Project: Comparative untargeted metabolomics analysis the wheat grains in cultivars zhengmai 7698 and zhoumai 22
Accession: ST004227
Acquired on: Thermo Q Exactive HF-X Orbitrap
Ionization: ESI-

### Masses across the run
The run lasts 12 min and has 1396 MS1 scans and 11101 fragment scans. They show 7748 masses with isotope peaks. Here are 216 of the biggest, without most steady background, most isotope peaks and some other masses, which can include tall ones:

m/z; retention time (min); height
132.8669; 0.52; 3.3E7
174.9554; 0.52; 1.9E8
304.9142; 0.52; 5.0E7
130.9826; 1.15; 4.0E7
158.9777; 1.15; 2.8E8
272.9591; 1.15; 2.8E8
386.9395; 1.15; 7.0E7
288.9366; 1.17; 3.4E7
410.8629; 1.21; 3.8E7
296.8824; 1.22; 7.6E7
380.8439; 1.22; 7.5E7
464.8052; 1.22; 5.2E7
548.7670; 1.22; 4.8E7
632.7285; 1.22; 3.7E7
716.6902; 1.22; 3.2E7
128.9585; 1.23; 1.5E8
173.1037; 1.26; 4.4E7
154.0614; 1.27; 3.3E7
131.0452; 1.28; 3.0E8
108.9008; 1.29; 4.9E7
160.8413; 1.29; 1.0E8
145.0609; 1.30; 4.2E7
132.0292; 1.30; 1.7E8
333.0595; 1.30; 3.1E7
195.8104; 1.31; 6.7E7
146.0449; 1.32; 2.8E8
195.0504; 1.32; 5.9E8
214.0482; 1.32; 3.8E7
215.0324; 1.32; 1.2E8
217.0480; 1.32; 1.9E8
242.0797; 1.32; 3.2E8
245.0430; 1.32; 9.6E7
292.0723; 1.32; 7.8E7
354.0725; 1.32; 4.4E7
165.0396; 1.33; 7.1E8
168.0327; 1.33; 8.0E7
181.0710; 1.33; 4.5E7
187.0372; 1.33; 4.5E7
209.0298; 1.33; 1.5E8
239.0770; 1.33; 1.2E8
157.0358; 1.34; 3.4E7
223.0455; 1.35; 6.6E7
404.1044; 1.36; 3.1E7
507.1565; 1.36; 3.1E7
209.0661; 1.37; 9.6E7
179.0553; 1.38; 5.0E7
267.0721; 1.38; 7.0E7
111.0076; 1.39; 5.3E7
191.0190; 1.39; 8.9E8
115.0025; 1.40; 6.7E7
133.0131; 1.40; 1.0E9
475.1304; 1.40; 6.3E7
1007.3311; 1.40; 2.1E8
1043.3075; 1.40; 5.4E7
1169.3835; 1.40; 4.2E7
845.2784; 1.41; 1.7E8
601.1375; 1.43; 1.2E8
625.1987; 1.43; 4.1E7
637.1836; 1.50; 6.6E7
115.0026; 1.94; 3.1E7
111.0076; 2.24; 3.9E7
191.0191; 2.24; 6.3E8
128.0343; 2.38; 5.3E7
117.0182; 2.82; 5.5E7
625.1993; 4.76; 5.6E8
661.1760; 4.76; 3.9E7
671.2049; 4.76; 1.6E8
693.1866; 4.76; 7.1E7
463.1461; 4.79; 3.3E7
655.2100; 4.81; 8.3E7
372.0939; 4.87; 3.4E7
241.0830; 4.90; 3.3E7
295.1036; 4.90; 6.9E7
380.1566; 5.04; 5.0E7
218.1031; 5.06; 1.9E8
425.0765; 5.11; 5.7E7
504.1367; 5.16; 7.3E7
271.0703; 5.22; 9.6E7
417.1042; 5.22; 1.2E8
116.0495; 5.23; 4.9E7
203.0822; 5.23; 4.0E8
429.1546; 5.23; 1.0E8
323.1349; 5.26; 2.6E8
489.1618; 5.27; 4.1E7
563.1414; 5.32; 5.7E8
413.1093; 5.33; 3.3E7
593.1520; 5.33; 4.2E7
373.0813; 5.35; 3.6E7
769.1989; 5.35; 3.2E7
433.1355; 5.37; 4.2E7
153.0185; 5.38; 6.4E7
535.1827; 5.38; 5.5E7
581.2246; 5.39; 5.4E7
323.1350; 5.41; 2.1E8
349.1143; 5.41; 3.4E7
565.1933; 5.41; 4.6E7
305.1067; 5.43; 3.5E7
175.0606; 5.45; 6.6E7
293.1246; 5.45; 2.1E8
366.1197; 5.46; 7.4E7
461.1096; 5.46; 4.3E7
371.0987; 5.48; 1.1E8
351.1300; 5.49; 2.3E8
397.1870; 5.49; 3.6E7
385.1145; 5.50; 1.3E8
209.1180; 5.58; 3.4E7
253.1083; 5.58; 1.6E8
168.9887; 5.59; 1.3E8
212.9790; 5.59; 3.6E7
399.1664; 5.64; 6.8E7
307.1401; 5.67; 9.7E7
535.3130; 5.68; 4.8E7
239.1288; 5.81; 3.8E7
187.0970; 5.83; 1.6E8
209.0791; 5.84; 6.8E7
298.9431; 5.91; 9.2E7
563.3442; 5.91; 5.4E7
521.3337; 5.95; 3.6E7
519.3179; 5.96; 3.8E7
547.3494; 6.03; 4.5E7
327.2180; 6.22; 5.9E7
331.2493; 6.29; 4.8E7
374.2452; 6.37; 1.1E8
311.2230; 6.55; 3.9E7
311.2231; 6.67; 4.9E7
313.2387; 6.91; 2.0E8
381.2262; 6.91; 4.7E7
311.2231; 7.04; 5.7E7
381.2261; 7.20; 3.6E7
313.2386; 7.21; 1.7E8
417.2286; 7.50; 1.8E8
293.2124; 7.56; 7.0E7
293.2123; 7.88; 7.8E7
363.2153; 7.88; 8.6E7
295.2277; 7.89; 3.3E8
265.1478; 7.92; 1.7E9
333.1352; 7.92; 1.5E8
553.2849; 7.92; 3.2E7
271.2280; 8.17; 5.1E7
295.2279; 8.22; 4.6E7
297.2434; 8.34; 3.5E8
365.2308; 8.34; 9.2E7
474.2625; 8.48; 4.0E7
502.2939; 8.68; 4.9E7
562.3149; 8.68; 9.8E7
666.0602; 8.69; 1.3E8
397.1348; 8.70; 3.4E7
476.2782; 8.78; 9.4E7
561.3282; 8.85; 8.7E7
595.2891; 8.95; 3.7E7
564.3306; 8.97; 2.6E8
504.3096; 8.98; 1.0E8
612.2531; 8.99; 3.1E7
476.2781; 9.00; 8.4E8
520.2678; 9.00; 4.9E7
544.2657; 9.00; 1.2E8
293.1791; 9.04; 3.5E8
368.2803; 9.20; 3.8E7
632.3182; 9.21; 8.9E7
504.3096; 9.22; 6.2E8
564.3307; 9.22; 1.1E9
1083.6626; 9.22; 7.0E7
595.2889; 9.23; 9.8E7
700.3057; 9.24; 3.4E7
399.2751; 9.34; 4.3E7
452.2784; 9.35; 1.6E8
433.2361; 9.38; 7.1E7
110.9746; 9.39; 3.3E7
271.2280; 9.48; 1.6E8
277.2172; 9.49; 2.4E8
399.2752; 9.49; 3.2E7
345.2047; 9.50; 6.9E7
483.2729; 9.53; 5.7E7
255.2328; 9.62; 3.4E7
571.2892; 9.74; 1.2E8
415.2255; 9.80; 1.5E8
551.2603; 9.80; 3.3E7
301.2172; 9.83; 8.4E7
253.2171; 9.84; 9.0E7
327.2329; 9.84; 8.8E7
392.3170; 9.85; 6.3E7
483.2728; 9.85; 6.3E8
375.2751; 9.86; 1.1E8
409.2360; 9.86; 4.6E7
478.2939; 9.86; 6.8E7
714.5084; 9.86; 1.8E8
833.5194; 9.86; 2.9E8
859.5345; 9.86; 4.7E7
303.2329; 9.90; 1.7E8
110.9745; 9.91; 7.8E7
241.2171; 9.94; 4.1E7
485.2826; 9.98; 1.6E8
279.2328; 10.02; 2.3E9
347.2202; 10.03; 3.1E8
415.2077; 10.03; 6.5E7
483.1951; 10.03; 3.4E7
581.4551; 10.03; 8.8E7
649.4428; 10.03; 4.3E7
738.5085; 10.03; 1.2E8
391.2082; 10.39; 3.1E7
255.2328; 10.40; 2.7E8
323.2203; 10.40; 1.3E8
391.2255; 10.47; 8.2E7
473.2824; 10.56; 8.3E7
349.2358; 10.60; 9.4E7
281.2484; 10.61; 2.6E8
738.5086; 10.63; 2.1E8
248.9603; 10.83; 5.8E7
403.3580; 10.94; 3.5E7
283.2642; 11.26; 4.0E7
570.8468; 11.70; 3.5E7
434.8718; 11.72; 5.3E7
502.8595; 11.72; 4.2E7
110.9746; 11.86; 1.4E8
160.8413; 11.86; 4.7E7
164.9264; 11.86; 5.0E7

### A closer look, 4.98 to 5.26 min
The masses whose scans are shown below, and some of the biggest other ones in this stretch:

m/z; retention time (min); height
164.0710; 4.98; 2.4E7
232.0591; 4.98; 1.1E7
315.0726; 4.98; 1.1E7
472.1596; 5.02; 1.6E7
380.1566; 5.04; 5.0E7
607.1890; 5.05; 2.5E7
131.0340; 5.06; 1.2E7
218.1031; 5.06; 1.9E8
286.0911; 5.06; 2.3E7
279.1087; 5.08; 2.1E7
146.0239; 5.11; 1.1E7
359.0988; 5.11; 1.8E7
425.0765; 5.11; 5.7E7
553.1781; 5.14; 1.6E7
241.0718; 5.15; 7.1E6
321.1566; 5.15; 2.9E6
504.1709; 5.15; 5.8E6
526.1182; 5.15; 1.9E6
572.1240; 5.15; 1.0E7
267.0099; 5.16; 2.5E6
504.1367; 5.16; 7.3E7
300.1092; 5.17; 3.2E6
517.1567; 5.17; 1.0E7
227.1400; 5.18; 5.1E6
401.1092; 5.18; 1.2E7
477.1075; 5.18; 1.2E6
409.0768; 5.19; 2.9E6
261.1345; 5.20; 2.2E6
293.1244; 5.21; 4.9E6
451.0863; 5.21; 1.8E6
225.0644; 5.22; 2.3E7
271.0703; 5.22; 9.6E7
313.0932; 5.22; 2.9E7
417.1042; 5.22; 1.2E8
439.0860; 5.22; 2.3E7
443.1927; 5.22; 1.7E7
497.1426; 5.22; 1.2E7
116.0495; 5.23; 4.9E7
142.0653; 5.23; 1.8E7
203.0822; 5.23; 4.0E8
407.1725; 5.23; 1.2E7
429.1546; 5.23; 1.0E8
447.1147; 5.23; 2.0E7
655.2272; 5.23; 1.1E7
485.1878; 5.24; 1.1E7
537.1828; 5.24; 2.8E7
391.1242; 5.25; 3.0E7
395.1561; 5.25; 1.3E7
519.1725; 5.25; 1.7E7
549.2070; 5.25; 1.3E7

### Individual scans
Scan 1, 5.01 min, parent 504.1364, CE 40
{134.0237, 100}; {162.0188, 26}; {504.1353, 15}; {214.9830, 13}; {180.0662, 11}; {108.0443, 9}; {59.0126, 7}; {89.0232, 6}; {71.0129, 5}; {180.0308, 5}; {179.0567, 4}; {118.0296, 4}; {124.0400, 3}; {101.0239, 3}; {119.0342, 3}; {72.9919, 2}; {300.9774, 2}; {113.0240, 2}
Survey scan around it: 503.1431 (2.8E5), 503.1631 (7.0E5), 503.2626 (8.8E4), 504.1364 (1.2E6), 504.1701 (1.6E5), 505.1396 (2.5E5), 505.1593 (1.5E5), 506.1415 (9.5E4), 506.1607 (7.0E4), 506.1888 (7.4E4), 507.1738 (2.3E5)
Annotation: [M-H]- of C20H27NO14: DIBOA + O-Hex-Hex, O=C1C(OC2OC(CO)C(OC3OC(CO)C(O)C(O)C3O)C(O)C2O)Oc2ccccc2N1O, or an isomer much like it. (p = 0.96). Class: Benzoxazines.
Ranked candidates for C20H27NO14 [M-H]-: DIBOA + O-Hex-Hex, O=C1C(OC2OC(CO)C(OC3OC(CO)C(O)C(O)C3O)C(O)C2O)Oc2ccccc2N1O: 0.13 | O=C1C(OC2OC(CO)C(O)C(OC3OC(CO)C(O)C(O)C3O)C2O)Oc2ccccc2N1O (in silico): 0.06 | other: 0.81
Annotated peaks: 59.0126 C2H3O2- | 71.0129 C3H3O2- | 89.0232 C3H5O3- | 108.0443 C6H6NO- | 134.0237 C7H4NO2- | 180.0662 C9H10NO3- | 504.1353 C20H26NO14- precursor

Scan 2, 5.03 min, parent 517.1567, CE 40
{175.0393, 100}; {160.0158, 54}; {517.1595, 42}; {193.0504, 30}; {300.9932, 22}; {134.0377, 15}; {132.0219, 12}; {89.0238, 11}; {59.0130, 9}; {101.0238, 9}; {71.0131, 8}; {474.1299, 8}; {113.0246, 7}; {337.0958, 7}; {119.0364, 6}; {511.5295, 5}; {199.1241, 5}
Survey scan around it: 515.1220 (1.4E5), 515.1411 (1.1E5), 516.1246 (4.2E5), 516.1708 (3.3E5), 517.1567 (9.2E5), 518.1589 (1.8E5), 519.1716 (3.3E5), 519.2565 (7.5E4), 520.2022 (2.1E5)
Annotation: Composition C22H29O14-; not identified further. (p = 1.00).
Annotated peaks: 59.0130 C2H3O2- | 71.0131 C3H3O2- | 89.0238 C3H5O3- | 101.0238 C4H5O3- | 113.0246 C5H5O3- | 175.0393 C10H7O3- | 337.0958 C9H21O13- (C13H8O lost)

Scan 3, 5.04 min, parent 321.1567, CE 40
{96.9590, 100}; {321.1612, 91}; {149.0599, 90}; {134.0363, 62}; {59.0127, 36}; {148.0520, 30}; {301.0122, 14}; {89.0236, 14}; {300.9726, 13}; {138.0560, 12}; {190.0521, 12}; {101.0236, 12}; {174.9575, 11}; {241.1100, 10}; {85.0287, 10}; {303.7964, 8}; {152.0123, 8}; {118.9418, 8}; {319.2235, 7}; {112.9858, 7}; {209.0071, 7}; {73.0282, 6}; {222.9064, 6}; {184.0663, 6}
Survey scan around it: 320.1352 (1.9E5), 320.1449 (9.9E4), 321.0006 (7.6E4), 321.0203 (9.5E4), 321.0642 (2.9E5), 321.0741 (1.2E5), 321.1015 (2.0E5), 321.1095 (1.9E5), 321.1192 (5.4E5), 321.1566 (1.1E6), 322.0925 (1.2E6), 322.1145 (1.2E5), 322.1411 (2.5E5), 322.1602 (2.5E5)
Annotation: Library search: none. Formula: undetermined. The spectrum may be mixed.

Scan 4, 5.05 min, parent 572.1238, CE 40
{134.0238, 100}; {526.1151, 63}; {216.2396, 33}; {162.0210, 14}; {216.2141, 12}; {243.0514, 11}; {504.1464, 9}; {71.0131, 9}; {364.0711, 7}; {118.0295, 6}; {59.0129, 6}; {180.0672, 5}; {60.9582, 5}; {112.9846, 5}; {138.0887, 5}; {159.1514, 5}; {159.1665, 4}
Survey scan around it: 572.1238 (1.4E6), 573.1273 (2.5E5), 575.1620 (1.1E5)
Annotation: Comes out with scan 1, and together they fit one molecule, C20H27NO14, as [M-H]- there and [M-H+HCOONa]- here. The ion is then C21H27NNaO16-.
Annotated peaks: 59.0129 C2H3O2- | 71.0131 C3H3O2- | 112.9846 C2H2NaO4- | 118.0295 C7H4NO- | 134.0238 C7H4NO2- | 138.0887 C6H13NNaO- | 243.0514 C13H9NO4-• | 364.0711 C9H18NO14- | 526.1151 C20H25NNaO14- (CH2O2 lost)

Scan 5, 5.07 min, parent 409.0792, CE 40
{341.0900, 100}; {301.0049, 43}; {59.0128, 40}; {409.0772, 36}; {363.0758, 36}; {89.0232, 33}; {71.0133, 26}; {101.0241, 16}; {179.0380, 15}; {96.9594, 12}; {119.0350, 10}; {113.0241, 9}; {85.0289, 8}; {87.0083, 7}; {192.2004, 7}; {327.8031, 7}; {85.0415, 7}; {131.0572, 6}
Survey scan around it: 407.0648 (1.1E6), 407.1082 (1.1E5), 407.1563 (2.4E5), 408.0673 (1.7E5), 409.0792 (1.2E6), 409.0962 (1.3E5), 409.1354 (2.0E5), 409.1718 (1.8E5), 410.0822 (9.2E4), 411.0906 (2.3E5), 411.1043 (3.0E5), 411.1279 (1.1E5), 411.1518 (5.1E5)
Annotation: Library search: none. Formula: undetermined.

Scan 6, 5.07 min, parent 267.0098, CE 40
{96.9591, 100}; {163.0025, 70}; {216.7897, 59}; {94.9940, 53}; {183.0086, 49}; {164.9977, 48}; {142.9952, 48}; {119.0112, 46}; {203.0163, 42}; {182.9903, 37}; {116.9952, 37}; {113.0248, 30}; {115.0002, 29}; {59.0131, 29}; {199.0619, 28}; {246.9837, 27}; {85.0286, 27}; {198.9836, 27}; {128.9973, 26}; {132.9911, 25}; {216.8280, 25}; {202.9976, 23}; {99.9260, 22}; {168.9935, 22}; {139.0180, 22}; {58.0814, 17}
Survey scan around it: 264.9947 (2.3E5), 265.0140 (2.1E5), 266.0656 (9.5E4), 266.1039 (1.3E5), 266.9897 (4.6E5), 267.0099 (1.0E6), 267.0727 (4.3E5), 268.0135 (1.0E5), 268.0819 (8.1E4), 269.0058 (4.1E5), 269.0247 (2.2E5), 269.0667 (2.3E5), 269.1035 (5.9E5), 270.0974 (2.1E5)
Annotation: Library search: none. Formula: undetermined.

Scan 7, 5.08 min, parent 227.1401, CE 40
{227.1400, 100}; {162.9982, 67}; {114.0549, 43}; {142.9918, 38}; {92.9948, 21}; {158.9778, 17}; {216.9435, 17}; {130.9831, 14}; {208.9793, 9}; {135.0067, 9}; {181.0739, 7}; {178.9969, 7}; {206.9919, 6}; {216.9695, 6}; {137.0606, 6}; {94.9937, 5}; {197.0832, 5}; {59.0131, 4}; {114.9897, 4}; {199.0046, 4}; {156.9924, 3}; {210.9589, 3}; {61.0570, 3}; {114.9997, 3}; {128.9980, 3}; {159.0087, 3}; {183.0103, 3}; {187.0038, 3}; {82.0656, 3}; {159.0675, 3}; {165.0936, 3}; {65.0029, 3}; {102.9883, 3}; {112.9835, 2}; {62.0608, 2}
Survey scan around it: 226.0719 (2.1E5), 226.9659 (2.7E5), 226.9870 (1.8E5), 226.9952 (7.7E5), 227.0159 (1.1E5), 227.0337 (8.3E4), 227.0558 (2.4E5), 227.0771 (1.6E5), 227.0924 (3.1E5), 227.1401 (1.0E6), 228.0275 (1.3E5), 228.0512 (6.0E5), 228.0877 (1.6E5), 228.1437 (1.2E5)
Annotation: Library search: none. Formula: undetermined. The spectrum may be mixed.

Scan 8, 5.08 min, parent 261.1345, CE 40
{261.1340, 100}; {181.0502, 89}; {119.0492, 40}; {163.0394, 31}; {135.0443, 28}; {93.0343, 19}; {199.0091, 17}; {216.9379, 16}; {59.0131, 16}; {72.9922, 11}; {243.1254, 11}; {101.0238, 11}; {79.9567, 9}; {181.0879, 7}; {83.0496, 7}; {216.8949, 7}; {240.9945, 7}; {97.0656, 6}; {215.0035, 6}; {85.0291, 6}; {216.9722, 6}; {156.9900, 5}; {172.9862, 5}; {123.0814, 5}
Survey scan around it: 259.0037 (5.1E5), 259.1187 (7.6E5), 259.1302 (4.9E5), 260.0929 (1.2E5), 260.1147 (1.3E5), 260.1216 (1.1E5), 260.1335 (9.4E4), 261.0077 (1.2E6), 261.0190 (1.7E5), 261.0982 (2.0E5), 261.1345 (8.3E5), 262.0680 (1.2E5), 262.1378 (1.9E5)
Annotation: Composition C12H21O6-; not identified further. (p = 0.98).
Annotated peaks: 59.0131 C2H3O2- | 72.9922 C2HO3- (C10H20O3 lost) | 83.0496 C5H7O- (C7H14O5 lost) | 85.0291 C4H5O2- (C8H16O4 lost) | 93.0343 C6H5O- | 97.0656 C6H9O- (C6H12O5 lost) | 101.0238 C4H5O3- (C8H16O3 lost) | 119.0492 C8H7O- | 123.0814 C8H11O- (C4H10O5 lost) | 135.0443 C8H7O2- | 163.0394 C9H7O3- | 181.0502 C9H9O4- | 261.1340 C12H21O6- precursor

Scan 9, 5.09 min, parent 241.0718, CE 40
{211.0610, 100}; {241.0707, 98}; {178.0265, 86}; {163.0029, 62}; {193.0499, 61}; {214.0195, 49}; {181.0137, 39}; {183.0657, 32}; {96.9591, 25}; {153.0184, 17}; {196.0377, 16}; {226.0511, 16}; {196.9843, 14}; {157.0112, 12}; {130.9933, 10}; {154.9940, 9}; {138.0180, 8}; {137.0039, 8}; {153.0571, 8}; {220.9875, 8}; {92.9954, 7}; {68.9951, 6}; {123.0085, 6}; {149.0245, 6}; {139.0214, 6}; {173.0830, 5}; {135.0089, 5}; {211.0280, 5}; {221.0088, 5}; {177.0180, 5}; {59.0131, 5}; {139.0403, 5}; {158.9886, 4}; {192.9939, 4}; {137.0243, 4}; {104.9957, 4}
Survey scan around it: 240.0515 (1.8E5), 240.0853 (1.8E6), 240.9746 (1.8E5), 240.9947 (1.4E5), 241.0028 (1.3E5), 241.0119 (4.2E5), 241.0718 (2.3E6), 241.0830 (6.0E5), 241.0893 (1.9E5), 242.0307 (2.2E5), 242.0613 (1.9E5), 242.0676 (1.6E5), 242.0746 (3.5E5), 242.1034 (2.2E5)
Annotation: Tentative composition C11H13O6-. A better scan would help confirm this. (p = 0.83).
Annotated peaks: 59.0131 C2H3O2- (C9H10O4 lost) | 153.0184 C7H5O4- (C4H8O2 lost) | 177.0180 C9H5O4- | 178.0265 C9H6O4-• | 181.0137 C8H5O5- (C3H8O lost) | 183.0657 C9H11O4- (C2H2O2 lost) | 193.0499 C10H9O4- (CH4O2 lost) | 241.0707 C11H13O6- precursor

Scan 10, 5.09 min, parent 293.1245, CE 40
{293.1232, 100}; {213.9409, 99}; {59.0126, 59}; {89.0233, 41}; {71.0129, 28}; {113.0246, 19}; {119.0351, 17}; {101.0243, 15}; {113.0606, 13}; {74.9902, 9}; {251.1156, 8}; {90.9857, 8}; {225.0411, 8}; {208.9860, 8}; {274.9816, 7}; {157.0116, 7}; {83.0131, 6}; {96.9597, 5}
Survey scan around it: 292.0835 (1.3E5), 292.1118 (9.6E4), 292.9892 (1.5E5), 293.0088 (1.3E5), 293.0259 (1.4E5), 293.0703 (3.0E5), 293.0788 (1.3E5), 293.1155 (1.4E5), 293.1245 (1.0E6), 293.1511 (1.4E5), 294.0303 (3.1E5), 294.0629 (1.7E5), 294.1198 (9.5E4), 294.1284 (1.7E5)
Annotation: Tentative composition C12H21O8-. (p = 0.77) The spectrum may be mixed.
Annotated peaks: 59.0126 C2H3O2- | 71.0129 C3H3O2- | 83.0131 C4H3O2- | 89.0233 C3H5O3- | 101.0243 C4H5O3- (C8H16O5 lost) | 113.0246 C5H5O3- (C7H16O5 lost) | 113.0606 C6H9O2- (C6H12O6 lost) | 119.0351 C4H7O4- (C8H14O4 lost) | 293.1232 C12H21O8- precursor

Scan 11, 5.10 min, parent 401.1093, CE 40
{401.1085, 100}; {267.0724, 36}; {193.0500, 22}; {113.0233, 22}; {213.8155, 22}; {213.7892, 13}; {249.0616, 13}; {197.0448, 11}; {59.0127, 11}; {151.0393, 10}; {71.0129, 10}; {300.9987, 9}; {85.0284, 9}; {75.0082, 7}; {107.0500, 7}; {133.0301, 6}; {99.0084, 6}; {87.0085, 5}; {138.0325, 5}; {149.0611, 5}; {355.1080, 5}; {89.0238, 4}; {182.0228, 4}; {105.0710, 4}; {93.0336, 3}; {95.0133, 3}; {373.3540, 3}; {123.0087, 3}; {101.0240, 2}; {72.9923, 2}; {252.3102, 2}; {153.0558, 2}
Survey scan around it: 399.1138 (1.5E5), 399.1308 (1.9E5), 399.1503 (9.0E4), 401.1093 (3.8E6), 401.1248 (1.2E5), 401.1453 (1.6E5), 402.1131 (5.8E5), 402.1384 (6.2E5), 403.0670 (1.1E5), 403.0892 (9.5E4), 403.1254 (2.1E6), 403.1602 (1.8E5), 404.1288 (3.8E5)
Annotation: Composition C17H21O11-; not identified further. (p = 0.99).
Annotated peaks: 59.0127 C2H3O2- | 71.0129 C3H3O2- | 72.9923 C2HO3- | 75.0082 C2H3O3- | 85.0284 C4H5O2- | 87.0085 C3H3O3- | 89.0238 C3H5O3- | 93.0336 C6H5O- | 95.0133 C5H3O2- | 99.0084 C4H3O3- | 101.0240 C4H5O3- | 105.0710 C8H9- | 107.0500 C7H7O- | 113.0233 C5H5O3- | 151.0393 C8H7O3- | 193.0500 C10H9O4- | 197.0448 C9H9O5- | 401.1085 C17H21O11- precursor

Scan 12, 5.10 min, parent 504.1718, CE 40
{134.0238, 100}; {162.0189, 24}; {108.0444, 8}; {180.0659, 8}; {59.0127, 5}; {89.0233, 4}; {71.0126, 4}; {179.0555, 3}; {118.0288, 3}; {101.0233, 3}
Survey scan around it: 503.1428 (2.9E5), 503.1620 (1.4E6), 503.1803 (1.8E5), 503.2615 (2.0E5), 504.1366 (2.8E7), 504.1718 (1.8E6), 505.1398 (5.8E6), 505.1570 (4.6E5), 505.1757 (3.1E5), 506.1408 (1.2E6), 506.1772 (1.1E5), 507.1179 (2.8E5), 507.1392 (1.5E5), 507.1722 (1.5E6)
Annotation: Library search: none. Formula: undetermined. The spectrum may be mixed.

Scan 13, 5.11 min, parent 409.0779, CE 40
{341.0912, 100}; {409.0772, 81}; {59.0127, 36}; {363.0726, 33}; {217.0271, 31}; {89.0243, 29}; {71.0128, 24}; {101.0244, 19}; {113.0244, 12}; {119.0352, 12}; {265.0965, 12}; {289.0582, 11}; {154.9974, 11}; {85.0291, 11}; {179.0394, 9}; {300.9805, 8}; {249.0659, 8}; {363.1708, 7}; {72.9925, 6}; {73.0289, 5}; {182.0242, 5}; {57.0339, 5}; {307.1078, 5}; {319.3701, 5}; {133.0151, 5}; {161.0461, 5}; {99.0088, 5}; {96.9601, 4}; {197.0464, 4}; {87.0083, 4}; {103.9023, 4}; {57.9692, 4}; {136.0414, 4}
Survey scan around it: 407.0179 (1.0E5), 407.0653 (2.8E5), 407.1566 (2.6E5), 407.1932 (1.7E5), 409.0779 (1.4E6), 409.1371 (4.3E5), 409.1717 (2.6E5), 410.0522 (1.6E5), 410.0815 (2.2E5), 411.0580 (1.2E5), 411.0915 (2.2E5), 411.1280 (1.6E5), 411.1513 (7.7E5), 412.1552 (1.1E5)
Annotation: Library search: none. Formula: undetermined.

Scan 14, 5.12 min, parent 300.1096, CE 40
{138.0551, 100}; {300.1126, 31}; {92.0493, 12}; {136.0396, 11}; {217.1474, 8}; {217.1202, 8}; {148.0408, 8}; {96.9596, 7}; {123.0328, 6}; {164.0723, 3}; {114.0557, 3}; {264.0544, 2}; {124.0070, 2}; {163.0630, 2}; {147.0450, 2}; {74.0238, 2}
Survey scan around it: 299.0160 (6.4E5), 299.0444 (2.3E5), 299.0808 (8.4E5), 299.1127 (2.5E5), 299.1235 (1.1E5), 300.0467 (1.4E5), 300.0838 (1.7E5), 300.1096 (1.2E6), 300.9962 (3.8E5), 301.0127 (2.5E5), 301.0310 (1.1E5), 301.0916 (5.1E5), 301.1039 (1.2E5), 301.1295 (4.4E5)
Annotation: Ion C13H18NO7-, likely [M-H]- of C13H19NO7; structure open. A better scan would help confirm this. (p = 0.87).
Ranked candidates for C13H19NO7 [M-H]-: CCC1=C(C)C(=O)N(C2OC(CO)C(O)C(O)C2O)C1=O: 0.26 | other: 0.74
Annotated peaks: 92.0493 C6H6N- | 136.0396 C7H6NO2- (C6H12O5 lost) | 138.0551 C7H8NO2- (C6H10O5 lost)

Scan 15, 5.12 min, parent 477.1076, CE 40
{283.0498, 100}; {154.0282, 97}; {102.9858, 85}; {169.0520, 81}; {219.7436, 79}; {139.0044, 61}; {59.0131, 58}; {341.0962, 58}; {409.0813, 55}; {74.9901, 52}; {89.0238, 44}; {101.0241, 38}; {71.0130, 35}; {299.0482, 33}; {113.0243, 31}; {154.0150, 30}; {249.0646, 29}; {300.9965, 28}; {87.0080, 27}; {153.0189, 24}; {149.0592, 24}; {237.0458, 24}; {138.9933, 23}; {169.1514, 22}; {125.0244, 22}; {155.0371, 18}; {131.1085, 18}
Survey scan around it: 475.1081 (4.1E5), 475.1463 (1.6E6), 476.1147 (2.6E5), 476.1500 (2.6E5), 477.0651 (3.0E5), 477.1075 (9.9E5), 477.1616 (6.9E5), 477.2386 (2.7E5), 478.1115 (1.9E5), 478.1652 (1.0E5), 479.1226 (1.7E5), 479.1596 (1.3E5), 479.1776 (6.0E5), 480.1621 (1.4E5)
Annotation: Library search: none. Formula: undetermined. The spectrum may be mixed.

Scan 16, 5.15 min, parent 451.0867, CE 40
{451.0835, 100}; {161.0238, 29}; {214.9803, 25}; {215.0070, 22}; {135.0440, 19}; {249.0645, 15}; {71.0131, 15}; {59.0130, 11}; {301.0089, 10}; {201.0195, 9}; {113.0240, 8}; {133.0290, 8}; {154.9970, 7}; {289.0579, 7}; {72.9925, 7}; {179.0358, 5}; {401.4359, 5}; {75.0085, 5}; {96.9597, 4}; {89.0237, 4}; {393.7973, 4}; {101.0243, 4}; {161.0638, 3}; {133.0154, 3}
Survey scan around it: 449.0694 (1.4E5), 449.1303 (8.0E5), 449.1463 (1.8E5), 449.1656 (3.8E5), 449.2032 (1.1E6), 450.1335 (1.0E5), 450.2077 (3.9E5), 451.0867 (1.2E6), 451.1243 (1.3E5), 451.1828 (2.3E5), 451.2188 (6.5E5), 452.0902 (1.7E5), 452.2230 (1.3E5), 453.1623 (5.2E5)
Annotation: Ion C18H20NaO12-, likely [M+Na-2H]- of C18H22O12; structure open. This ion alone may not settle the call. (p = 0.91).
Annotated peaks: 59.0130 C2H3O2- | 71.0131 C3H3O2- | 72.9925 C2HO3- | 75.0085 C2H3O3- | 89.0237 C3H5O3- | 101.0243 C4H5O3- | 113.0240 C5H5O3- | 133.0290 C8H5O2- | 135.0440 C8H7O2- | 161.0238 C9H5O3- | 214.9803 C5H4NaO8- | 451.0835 C18H20NaO12- precursor

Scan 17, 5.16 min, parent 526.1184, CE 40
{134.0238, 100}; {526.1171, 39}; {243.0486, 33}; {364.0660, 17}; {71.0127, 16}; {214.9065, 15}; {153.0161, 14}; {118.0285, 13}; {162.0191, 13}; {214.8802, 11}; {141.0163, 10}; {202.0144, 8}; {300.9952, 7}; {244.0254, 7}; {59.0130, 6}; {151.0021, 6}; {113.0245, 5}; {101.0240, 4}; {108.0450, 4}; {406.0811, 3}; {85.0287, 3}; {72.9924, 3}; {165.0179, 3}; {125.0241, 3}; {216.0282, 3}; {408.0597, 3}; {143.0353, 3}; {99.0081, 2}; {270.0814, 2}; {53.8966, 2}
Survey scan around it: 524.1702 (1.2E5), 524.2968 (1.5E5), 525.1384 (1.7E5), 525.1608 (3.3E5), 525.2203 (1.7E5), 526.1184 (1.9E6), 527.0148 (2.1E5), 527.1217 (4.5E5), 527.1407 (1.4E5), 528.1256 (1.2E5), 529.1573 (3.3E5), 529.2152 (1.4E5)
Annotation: Appears at about the same time as scan 1, and together they fit one molecule, C20H27NO14, as [M-H]- there and [M+Na-2H]- here. [M+Na-2H]- of C20H27NO14; probably DIBOA + O-Hex-Hex, O=C1C(OC2OC(CO)C(OC3OC(CO)C(O)C(O)C3O)C(O)C2O)Oc2ccccc2N1O or a near isomer. This ion alone may not settle the call. (p = 0.90).
Annotated peaks: 59.0130 C2H3O2- | 71.0127 C3H3O2- | 101.0240 C4H5O3- | 108.0450 C6H6NO- | 113.0245 C5H5O3- | 118.0285 C7H4NO- | 134.0238 C7H4NO2- | 141.0163 C4H6NaO4- | 153.0161 C5H6NaO4- | 243.0486 C10H11O7- | 364.0660 C16H14NO9- | 526.1171 C20H25NNaO14- precursor

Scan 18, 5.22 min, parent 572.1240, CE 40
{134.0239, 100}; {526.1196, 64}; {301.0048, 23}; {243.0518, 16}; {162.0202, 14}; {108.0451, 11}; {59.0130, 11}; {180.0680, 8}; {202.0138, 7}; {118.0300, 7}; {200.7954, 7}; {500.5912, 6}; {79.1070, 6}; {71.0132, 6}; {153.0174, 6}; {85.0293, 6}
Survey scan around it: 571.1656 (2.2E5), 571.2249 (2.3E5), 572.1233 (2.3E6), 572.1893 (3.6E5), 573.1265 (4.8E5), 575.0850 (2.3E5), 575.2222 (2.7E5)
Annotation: This mass peaks at the same time as that of scan 1, and together they fit one molecule, C20H27NO14, as [M-H]- there and [M-H+HCOONa]- here. So this ion is probably C21H27NNaO16-.
Annotated peaks: 59.0130 C2H3O2- | 71.0132 C3H3O2- | 85.0293 C4H5O2- | 108.0451 C6H6NO- | 118.0300 C7H4NO- | 134.0239 C7H4NO2- | 153.0174 C7H5O4- | 243.0518 C13H9NO4-• | 301.0048 C10H7NO10-•

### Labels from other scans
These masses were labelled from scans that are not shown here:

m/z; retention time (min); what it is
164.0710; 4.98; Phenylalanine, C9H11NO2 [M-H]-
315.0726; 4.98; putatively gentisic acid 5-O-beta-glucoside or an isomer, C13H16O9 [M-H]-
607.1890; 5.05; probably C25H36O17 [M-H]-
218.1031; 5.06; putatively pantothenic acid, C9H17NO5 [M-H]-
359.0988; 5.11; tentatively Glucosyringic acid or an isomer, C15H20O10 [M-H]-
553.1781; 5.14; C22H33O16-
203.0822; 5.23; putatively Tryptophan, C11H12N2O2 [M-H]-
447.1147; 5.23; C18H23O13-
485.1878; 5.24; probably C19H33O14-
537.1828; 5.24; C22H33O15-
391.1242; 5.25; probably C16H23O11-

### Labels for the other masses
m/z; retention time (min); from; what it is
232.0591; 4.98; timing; probably [M-H+HCOONa]- of the molecule that gives 164.0710 (Phenylalanine)
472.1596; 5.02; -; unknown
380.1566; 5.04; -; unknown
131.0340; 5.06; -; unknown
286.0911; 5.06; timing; probably [M-H+HCOONa]- of the molecule that gives 218.1031 (putatively pantothenic acid)
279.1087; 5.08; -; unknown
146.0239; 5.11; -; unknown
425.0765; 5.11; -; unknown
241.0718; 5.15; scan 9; tentatively C11H13O6-
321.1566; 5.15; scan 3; unknown
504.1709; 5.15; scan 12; unknown
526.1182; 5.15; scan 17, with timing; probably [M+Na-2H]- of the molecule that gives 504.1367 (DIBOA + O-Hex-Hex or an isomer)
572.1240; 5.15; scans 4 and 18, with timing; probably [M-H+HCOONa]- of the molecule that gives 504.1367 (DIBOA + O-Hex-Hex or an isomer)
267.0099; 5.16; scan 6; unknown
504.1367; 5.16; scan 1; DIBOA + O-Hex-Hex or an isomer, C20H27NO14 [M-H]-
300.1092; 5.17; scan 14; probably C13H19NO7 [M-H]-
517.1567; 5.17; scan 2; C22H29O14-
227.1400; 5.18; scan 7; unknown
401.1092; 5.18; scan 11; C17H21O11-
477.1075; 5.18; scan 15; unknown
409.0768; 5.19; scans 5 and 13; unknown
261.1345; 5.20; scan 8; C12H21O6-
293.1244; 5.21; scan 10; tentatively C12H21O8- (the spectrum may be mixed)
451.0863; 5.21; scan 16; probably C18H22O12 [M+Na-2H]-
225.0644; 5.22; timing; probably [M+Na-2H]- of the molecule that gives 203.0822 (putatively Tryptophan)
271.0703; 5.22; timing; probably [M-H+HCOONa]- of the molecule that gives 203.0822 (putatively Tryptophan)
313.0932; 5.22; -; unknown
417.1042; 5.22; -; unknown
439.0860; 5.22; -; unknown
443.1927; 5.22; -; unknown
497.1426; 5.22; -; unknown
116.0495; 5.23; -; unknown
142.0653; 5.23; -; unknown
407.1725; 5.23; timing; probably [2M-H]- of the molecule that gives 203.0822 (putatively Tryptophan)
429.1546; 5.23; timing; probably [2M+Na-2H]- of the molecule that gives 203.0822 (putatively Tryptophan)
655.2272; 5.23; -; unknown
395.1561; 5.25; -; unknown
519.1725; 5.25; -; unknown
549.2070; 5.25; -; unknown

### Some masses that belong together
- At 4.98 min, 2 masses probably come from one molecule, Phenylalanine (C9H11NO2): 164.0710 [M-H]- and 232.0591 [M-H+HCOONa]-.
- At 5.06 min, 2 masses probably come from one molecule, putatively pantothenic acid (C9H17NO5): 218.1031 [M-H]- and 286.0911 [M-H+HCOONa]-.
- At 5.16 min, 3 masses probably come from one molecule, DIBOA + O-Hex-Hex or an isomer (C20H27NO14): 504.1367 [M-H]-, 526.1182 [M+Na-2H]- and 572.1240 [M-H+HCOONa]-.
- At 5.23 min, 5 masses probably come from one molecule, putatively Tryptophan (C11H12N2O2): 203.0822 [M-H]-, 225.0644 [M+Na-2H]-, 271.0703 [M-H+HCOONa]-, 407.1725 [2M-H]- and 429.1546 [2M+Na-2H]-.